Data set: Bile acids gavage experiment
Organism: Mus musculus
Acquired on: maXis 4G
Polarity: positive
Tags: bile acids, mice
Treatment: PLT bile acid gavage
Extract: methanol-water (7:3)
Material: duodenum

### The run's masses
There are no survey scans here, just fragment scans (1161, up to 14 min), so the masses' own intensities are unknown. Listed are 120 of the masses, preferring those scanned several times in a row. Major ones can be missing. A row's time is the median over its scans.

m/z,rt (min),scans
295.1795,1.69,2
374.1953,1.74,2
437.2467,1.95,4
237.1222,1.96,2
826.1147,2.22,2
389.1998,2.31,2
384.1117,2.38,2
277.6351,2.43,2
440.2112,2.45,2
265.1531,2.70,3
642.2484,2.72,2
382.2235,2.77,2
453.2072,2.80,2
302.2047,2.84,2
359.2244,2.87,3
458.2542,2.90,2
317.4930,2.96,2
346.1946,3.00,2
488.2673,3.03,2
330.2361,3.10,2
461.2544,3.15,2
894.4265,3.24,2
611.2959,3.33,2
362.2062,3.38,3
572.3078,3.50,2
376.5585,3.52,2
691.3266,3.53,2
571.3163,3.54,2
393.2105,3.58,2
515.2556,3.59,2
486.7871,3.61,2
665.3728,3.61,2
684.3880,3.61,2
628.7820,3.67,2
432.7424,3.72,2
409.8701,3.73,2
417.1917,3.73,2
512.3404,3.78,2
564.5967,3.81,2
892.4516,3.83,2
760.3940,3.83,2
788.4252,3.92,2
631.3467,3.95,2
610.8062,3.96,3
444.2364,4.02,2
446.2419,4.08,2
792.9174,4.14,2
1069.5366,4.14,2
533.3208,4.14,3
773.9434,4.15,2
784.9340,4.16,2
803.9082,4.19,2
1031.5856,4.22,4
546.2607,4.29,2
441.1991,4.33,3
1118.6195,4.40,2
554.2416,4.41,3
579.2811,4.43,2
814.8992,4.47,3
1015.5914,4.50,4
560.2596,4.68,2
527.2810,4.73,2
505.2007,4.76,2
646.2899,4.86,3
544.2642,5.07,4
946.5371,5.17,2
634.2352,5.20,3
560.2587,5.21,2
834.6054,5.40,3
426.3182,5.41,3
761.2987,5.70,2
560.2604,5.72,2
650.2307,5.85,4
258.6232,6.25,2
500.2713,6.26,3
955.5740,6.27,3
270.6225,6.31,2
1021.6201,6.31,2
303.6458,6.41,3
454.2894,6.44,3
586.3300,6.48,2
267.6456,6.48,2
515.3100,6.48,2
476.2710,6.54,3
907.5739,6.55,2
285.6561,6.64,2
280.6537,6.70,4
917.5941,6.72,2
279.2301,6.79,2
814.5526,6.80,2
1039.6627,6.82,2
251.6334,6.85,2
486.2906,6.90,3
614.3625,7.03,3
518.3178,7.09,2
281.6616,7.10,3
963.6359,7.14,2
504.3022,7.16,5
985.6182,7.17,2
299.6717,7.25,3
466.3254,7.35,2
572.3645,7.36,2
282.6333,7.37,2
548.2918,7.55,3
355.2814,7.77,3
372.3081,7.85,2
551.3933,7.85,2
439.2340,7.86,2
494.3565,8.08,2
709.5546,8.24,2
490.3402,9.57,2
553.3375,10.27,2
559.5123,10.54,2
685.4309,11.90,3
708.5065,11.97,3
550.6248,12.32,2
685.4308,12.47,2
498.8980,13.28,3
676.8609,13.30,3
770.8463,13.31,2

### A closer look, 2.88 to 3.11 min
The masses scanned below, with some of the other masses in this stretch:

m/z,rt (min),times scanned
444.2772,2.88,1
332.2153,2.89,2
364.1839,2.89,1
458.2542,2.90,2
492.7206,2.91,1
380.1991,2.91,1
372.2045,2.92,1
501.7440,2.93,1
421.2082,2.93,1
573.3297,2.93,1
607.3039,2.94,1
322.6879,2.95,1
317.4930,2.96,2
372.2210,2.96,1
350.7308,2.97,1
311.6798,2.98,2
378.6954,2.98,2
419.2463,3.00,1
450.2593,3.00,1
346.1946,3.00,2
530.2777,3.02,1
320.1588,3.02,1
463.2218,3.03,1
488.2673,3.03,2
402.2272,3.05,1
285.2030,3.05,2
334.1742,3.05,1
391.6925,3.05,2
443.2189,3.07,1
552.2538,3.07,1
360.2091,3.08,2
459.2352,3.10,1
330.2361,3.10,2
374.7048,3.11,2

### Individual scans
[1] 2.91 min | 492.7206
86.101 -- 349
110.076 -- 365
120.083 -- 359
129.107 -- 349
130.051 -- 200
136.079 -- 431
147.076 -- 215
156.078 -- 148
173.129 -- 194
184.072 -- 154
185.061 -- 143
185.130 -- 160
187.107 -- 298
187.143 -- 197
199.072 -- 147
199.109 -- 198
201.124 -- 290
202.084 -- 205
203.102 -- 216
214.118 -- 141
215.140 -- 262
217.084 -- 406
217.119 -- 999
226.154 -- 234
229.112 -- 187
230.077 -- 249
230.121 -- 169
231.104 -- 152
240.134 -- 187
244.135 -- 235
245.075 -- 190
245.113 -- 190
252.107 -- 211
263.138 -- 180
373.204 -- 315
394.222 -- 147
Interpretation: By mass alone: 147.076 C5H11N2O3+.

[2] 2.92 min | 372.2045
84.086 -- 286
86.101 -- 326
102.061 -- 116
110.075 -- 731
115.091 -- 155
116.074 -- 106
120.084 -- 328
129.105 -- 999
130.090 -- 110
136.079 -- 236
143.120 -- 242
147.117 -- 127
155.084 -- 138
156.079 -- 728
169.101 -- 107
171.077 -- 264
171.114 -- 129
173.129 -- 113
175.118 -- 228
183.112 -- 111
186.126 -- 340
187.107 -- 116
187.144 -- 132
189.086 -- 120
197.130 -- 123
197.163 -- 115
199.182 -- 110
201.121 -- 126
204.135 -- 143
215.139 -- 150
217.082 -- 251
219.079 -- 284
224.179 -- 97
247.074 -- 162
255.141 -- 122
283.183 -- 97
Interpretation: By mass alone: 169.101 C13H13+, 147.117 C11H15+.

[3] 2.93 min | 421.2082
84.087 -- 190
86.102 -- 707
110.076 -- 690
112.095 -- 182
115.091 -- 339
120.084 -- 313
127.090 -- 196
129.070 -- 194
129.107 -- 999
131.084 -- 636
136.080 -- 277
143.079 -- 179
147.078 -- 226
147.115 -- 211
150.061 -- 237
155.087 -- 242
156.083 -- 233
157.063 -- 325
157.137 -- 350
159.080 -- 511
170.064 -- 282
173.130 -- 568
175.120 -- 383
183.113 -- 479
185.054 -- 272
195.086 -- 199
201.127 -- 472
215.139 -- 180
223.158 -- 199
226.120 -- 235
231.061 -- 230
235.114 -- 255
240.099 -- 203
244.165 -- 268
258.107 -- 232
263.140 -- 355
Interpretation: By mass alone: 129.070 C10H9+.

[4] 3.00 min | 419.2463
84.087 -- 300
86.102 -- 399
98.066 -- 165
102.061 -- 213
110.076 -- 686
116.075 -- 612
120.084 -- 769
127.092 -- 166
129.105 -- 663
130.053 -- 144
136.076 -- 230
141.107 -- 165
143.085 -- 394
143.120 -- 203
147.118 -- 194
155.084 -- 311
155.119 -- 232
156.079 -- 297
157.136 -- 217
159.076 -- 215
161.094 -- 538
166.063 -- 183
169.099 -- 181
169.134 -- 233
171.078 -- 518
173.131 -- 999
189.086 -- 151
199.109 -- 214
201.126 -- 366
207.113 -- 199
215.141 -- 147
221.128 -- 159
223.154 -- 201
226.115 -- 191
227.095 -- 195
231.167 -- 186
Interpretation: Ion formula probably C18H35N4O7+.

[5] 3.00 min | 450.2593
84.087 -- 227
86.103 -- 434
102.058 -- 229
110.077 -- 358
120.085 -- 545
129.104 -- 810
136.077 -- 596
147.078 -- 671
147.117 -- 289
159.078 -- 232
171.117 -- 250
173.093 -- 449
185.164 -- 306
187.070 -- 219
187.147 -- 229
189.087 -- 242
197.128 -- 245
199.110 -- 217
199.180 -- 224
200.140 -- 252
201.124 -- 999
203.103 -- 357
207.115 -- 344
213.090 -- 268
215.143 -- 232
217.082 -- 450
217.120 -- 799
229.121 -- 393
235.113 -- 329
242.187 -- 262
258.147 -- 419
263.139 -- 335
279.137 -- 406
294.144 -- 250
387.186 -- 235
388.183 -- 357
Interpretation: By mass alone: 171.117 C13H15+, 147.117 C11H15+, 136.077 C8H10NO+. Possible markers: 136.077 (tyrosine immonium).

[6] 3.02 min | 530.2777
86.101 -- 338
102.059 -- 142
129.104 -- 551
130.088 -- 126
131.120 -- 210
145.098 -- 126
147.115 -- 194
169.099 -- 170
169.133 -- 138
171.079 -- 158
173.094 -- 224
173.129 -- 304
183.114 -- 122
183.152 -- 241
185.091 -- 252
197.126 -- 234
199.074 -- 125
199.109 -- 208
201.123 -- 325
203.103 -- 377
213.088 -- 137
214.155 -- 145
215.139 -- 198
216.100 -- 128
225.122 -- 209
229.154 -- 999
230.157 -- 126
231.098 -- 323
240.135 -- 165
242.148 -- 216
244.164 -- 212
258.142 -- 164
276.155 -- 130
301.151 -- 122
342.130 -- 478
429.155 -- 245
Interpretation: Ion C23H40N5O9+, likely [M+H]+ of C23H39N5O9; structure open. Estimated probability 0.88. Likely class: Polypeptides. This scan alone may not settle the call.
Annotated peaks:
145.098: C6H13N2O2+
169.133: C9H17N2O+
171.079: C10H9N3+•
173.129: C8H17N2O2+
197.126: C8H15N5O+•
199.074: C11H9N3O+•
201.123: C9H17N2O3+
203.103: C8H15N2O4+
214.155: C10H20N3O2+
215.139: C10H19N2O3+
229.154: C11H21N2O3+
231.098: C9H15N2O5+
240.135: C11H18N3O3+
244.164: C11H22N3O3+
276.155: C11H22N3O5+
342.130: C14H20N3O7+ (loss of C9H20N2O2)

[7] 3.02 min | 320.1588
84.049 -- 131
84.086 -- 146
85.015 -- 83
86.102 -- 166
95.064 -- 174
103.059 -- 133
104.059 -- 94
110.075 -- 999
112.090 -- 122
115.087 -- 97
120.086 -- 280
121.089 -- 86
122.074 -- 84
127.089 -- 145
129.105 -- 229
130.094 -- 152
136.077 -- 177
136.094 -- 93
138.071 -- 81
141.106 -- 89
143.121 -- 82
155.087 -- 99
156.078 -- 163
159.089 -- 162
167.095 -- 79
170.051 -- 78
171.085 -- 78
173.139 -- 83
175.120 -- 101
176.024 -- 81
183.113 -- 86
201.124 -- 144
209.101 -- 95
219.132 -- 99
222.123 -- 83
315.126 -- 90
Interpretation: By mass alone: 173.139 C7H17N4O+, 115.087 C5H11N2O+.

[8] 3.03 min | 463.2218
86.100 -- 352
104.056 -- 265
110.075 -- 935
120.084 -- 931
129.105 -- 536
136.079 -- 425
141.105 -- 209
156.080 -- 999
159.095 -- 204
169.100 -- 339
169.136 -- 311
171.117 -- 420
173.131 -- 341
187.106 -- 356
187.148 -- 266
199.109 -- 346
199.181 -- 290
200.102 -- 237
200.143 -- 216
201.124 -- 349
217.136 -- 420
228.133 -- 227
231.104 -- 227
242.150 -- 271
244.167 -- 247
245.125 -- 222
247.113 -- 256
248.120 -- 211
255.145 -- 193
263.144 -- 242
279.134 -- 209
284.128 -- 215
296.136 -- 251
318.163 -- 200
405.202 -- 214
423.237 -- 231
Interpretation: By mass alone: 171.117 C13H15+, 169.100 C13H13+, 156.080 C11H10N+.

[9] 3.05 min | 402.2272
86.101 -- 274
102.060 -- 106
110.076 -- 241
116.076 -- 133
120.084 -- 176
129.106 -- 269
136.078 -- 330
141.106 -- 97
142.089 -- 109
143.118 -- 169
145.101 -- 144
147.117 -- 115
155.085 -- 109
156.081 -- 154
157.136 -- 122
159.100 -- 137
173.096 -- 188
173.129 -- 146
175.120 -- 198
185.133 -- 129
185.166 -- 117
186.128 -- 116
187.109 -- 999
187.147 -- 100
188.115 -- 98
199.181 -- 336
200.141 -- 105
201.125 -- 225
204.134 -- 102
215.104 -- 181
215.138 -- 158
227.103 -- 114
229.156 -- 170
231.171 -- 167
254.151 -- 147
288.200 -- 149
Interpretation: By mass alone: 156.081 C11H10N+, 155.085 C12H11+, 147.117 C11H15+, 145.101 C11H13+.

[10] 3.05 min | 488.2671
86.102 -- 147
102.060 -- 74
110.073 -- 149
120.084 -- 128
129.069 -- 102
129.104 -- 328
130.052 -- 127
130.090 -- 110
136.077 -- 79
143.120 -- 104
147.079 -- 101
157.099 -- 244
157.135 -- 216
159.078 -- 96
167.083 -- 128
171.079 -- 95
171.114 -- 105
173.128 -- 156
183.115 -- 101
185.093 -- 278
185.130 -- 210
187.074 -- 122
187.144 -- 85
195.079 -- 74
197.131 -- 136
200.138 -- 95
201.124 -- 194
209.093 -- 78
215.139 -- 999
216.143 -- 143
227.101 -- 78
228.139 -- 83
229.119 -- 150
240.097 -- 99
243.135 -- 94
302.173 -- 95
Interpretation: Ion C21H38N5O8+, likely [M+H]+ of C21H37N5O8; structure open. This scan alone may not settle the call. Estimated probability 0.90.
Annotated peaks:
129.069: C10H9+
130.052: C8H6N2+•
147.079: C8H9N3+•
185.093: C8H13N2O3+
187.074: C10H9N3O+•
187.144: C9H19N2O2+
197.131: C15H17+
201.124: C9H17N2O3+
209.093: C10H13N2O3+
215.139: C10H19N2O3+
228.139: C15H18NO+
229.119: C10H17N2O4+
240.097: C10H14N3O4+

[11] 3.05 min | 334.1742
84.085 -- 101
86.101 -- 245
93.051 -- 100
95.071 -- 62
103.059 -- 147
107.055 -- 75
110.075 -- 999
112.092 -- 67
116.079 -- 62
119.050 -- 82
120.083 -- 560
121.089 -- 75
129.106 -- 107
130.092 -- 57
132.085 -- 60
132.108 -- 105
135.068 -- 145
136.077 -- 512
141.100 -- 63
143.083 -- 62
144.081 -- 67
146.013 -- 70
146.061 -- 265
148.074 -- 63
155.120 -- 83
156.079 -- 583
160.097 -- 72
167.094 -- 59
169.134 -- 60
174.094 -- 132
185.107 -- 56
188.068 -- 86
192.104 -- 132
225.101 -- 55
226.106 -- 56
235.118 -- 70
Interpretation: Ion formula probably C17H24N3O4+. This ion alone may not settle the call. Some main peaks are unassigned, so the spectrum may be mixed.

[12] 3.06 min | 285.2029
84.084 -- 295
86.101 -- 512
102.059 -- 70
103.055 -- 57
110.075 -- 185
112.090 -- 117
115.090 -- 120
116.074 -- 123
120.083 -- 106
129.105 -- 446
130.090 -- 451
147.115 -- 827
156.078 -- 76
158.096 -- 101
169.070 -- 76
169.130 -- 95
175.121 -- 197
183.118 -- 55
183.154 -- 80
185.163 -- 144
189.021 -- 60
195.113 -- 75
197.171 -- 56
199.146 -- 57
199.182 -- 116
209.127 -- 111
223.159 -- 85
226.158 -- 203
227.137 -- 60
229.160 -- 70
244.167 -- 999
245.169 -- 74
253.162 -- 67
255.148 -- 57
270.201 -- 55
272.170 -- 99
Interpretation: No confident match or formula.

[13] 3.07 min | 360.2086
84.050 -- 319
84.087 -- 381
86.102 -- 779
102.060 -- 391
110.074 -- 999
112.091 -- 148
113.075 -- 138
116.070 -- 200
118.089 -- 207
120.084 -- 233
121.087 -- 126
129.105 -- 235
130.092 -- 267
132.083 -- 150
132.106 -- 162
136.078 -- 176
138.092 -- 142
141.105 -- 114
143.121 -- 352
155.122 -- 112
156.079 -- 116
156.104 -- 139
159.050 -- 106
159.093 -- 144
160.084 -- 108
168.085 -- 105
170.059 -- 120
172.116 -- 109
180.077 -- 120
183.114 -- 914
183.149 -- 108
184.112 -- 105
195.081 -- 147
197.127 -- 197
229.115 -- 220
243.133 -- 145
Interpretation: Ion formula probably C16H30N3O6+. This scan alone may not settle the call. Some main peaks are unassigned, so the spectrum may be mixed.

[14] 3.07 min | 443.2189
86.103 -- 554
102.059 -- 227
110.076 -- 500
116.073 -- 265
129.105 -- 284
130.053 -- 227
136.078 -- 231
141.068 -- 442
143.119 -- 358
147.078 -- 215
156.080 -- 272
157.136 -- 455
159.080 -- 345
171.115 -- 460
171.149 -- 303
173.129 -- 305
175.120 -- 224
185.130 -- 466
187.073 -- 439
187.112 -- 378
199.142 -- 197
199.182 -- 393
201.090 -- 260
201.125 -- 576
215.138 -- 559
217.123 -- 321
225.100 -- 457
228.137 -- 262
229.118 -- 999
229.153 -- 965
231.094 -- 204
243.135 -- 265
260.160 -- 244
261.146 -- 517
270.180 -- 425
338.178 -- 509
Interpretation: By mass alone: 156.080 C11H10N+, 143.119 C7H15N2O+.

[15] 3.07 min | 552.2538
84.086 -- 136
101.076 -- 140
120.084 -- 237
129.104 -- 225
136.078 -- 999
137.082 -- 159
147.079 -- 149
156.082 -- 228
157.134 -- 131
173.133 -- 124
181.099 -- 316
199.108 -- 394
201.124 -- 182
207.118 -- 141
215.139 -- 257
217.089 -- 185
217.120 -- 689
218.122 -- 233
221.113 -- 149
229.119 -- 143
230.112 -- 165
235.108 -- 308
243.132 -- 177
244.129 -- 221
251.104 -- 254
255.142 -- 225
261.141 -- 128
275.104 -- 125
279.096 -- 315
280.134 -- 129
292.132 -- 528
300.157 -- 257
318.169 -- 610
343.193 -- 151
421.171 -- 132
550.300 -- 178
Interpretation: By mass alone: 173.133 C13H17+, 157.134 C8H17N2O+.

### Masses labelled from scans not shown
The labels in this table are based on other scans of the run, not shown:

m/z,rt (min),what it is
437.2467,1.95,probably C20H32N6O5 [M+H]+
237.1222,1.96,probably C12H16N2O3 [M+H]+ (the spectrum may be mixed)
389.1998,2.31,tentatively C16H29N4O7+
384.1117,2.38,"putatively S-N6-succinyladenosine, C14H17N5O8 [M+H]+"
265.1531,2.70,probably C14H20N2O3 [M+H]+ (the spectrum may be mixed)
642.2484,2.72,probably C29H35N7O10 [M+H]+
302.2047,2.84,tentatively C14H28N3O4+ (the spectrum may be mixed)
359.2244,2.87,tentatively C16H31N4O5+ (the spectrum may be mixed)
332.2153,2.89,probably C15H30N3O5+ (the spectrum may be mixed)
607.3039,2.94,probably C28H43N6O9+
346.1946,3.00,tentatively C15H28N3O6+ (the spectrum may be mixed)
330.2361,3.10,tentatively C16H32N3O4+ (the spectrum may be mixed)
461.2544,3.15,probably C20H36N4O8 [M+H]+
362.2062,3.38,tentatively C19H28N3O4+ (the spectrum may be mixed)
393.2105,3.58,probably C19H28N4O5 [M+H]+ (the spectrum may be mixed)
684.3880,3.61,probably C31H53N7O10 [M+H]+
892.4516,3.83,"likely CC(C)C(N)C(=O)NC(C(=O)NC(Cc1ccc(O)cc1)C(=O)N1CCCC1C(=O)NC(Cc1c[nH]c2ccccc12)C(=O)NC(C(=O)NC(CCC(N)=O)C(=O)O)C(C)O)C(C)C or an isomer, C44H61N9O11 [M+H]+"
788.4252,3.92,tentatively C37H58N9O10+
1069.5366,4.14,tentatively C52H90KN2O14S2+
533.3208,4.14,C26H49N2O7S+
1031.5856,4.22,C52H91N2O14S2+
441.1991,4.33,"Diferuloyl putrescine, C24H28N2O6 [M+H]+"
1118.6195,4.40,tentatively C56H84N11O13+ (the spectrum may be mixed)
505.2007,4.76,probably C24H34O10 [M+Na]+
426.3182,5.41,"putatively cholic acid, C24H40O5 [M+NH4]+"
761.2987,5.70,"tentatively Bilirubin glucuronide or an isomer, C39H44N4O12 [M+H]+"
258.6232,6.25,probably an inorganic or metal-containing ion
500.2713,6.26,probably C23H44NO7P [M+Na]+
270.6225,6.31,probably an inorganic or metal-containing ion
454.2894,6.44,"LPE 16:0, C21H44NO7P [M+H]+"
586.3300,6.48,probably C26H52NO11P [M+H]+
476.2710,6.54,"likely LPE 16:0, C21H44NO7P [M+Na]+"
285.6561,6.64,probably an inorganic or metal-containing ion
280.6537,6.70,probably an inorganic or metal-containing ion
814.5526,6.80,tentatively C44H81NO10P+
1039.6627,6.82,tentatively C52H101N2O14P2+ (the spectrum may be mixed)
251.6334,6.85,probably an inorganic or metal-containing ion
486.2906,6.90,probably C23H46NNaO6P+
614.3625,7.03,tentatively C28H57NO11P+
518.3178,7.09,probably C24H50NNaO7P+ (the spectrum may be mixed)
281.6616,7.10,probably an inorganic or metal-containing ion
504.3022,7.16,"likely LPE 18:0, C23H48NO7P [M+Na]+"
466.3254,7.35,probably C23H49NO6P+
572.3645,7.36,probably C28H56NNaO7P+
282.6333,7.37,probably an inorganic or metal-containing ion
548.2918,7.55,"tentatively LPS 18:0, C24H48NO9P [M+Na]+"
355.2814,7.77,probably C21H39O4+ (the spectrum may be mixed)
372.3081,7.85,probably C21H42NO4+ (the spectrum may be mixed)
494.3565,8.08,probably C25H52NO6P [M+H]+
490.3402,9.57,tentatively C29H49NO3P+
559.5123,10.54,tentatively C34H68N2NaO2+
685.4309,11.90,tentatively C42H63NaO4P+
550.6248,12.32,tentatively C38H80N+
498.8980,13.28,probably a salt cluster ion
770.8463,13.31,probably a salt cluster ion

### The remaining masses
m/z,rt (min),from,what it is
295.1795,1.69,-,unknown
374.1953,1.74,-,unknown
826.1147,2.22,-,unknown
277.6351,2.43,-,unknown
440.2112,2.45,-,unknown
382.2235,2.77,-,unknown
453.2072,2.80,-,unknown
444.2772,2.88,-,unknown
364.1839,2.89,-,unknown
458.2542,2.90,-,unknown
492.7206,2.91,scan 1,unknown
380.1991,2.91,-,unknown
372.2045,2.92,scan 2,unknown
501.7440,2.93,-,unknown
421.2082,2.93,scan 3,unknown
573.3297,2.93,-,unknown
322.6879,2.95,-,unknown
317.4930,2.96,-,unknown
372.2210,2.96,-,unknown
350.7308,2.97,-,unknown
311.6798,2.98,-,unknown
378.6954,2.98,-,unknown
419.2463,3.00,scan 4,tentatively C18H35N4O7+
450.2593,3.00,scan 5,unknown
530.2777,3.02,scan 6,probably C23H39N5O9 [M+H]+
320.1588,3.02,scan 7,unknown
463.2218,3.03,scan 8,unknown
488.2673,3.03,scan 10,probably C21H37N5O8 [M+H]+
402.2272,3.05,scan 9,unknown
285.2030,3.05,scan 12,unknown
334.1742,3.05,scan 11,tentatively C17H24N3O4+ (the spectrum may be mixed)
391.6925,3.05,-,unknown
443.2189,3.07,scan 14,unknown
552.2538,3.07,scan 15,unknown
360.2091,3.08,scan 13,tentatively C16H30N3O6+ (the spectrum may be mixed)
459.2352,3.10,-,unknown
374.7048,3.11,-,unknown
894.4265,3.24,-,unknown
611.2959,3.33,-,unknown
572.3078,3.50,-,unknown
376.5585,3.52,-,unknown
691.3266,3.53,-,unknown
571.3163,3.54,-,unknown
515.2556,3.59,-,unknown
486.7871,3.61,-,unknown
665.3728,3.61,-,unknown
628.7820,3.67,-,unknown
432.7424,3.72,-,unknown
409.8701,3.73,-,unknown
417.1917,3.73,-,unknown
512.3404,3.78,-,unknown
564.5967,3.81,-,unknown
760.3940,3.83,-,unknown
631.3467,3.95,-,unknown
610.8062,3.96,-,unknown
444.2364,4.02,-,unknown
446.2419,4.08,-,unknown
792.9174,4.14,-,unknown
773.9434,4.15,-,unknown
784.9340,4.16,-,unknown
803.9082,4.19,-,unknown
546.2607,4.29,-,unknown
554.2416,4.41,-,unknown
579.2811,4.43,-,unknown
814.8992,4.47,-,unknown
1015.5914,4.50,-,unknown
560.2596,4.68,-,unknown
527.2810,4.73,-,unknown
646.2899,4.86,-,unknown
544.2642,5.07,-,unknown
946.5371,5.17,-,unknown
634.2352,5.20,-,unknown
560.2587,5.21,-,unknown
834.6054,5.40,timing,probably [2M+NH4]+ of the molecule that gives 426.3182 (putatively cholic acid)
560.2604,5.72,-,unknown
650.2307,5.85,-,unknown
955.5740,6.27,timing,probably [2M+H]+ of the molecule that gives 500.2713 (C23H44NO7P)
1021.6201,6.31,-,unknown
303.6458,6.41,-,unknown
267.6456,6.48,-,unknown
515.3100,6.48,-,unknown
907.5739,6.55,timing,probably [2M+H]+ of the molecule that gives 476.2710 (likely LPE 16:0)
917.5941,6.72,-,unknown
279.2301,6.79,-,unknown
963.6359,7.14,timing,probably [2M+H]+ of the molecule that gives 504.3022 (likely LPE 18:0)
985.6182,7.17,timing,probably [2M+Na]+ of the molecule that gives 504.3022 (likely LPE 18:0)
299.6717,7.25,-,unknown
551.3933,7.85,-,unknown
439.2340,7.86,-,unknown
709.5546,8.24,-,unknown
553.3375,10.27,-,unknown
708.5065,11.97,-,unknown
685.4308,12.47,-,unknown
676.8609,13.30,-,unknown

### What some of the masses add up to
- At 5.41 min, 2 masses probably come from one molecule, putatively cholic acid (C24H40O5): 426.3182 [M+NH4]+ and 834.6054 [2M+NH4]+.
- At 6.26 min, 2 masses probably come from one molecule, C23H44NO7P: 500.2713 [M+Na]+ and 955.5740 [2M+H]+.
- At 6.54 min, 2 masses probably come from one molecule, likely LPE 16:0 (C21H44NO7P): 476.2710 [M+Na]+ and 907.5739 [2M+H]+.
- At 7.16 min, 3 masses probably come from one molecule, likely LPE 18:0 (C23H48NO7P): 504.3022 [M+Na]+, 963.6359 [2M+H]+ and 985.6182 [2M+Na]+.